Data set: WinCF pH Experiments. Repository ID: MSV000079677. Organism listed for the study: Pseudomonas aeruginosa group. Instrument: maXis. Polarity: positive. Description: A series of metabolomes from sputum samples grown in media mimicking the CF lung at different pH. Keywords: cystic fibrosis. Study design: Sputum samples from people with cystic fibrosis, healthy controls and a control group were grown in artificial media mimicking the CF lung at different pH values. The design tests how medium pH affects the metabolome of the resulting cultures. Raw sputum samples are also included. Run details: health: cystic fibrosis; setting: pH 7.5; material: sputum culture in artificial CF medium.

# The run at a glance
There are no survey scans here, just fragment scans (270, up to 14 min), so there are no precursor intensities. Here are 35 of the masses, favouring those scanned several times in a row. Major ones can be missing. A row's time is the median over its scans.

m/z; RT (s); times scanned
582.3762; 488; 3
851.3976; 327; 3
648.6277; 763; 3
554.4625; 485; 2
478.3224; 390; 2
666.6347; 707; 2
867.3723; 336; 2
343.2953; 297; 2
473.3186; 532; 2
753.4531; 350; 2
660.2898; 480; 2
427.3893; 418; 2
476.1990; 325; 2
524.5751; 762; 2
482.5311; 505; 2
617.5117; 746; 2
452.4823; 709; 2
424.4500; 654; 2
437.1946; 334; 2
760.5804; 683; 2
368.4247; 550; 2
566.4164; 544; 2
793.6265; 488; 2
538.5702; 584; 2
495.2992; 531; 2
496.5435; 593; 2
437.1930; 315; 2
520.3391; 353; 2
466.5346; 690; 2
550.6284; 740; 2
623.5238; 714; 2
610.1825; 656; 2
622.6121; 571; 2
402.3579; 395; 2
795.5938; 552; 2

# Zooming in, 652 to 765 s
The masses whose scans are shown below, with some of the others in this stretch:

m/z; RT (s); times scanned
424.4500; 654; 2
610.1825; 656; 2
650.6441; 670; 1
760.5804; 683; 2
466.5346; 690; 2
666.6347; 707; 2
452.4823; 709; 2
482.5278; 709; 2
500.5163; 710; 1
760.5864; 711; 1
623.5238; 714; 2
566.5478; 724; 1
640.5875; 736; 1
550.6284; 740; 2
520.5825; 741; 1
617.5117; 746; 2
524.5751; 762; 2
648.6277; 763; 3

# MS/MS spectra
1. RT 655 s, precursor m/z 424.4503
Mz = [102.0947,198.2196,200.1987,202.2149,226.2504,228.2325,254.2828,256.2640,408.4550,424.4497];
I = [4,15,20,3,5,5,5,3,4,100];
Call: Ion formula probably C28H58NO+. A better scan would help confirm this.

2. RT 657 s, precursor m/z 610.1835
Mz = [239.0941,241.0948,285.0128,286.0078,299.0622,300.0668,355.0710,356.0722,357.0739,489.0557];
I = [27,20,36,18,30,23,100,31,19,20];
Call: Reads as siloxane background ion. A better scan would help confirm this. (p = 0.93)

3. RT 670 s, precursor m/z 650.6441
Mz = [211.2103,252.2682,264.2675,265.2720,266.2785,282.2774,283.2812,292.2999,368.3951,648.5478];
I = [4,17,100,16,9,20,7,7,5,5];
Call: Cer 18:1;O2/24:0, C42H83NO3, [M+H]+; ceramide by its class-specific fragments.
Assigned peaks: 252.2682 = C17H34N+; 264.2675 = C18H34N+; 282.2774 = C18H36NO+; 292.2999 = C20H38N+

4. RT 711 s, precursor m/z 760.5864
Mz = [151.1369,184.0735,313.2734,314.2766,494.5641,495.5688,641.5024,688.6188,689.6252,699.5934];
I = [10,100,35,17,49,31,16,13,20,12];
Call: PC 34:1, C42H82NO8P, [M+H]+; phosphatidylcholine by its class-specific fragments.
Assigned peaks: 184.0735 = C5H15NO4P+; 313.2734 = C19H37O3+; 494.5641 = C34H72N+; 641.5024 = C41H70O3P+

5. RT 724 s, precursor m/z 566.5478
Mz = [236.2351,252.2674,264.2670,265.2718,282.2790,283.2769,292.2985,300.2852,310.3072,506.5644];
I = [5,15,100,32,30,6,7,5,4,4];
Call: [M+H]+ of Cer 18:1;O2/18:0, C36H71NO3 (rule-based lipid annotation).
Assigned peaks: 252.2674 = C17H34N+; 264.2670 = C18H34N+; 282.2790 = C18H36NO+; 292.2985 = C20H38N+

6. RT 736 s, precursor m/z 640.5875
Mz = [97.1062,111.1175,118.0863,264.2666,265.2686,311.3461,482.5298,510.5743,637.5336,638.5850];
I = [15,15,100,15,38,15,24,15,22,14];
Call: Ion formula probably C39H78NO5+.

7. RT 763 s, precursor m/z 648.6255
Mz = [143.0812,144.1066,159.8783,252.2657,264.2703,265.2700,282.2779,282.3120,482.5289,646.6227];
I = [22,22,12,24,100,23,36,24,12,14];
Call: [M+H]+ of Cer 18:1;O2/24:1, C42H81NO3 (rule-based lipid annotation).
Assigned peaks: 282.2779 = C18H36NO+; 482.5289 = C32H68NO+

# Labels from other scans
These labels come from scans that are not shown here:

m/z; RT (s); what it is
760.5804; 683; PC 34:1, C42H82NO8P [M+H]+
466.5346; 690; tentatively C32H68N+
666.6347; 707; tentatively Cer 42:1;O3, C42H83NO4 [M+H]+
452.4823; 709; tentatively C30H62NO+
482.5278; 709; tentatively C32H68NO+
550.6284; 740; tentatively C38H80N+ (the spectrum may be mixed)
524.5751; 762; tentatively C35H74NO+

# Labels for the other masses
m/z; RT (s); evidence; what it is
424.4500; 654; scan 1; tentatively C28H58NO+
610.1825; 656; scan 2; probably a siloxane background ion
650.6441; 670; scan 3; Cer 18:1;O2/24:0, C42H83NO3 [M+H]+
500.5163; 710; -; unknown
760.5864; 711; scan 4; PC 34:1, C42H82NO8P [M+H]+
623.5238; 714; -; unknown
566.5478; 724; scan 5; Cer 18:1;O2/18:0, C36H71NO3 [M+H]+
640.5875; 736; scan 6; tentatively C39H78NO5+
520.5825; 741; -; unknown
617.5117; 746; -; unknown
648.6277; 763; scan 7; Cer 18:1;O2/24:1, C42H81NO3 [M+H]+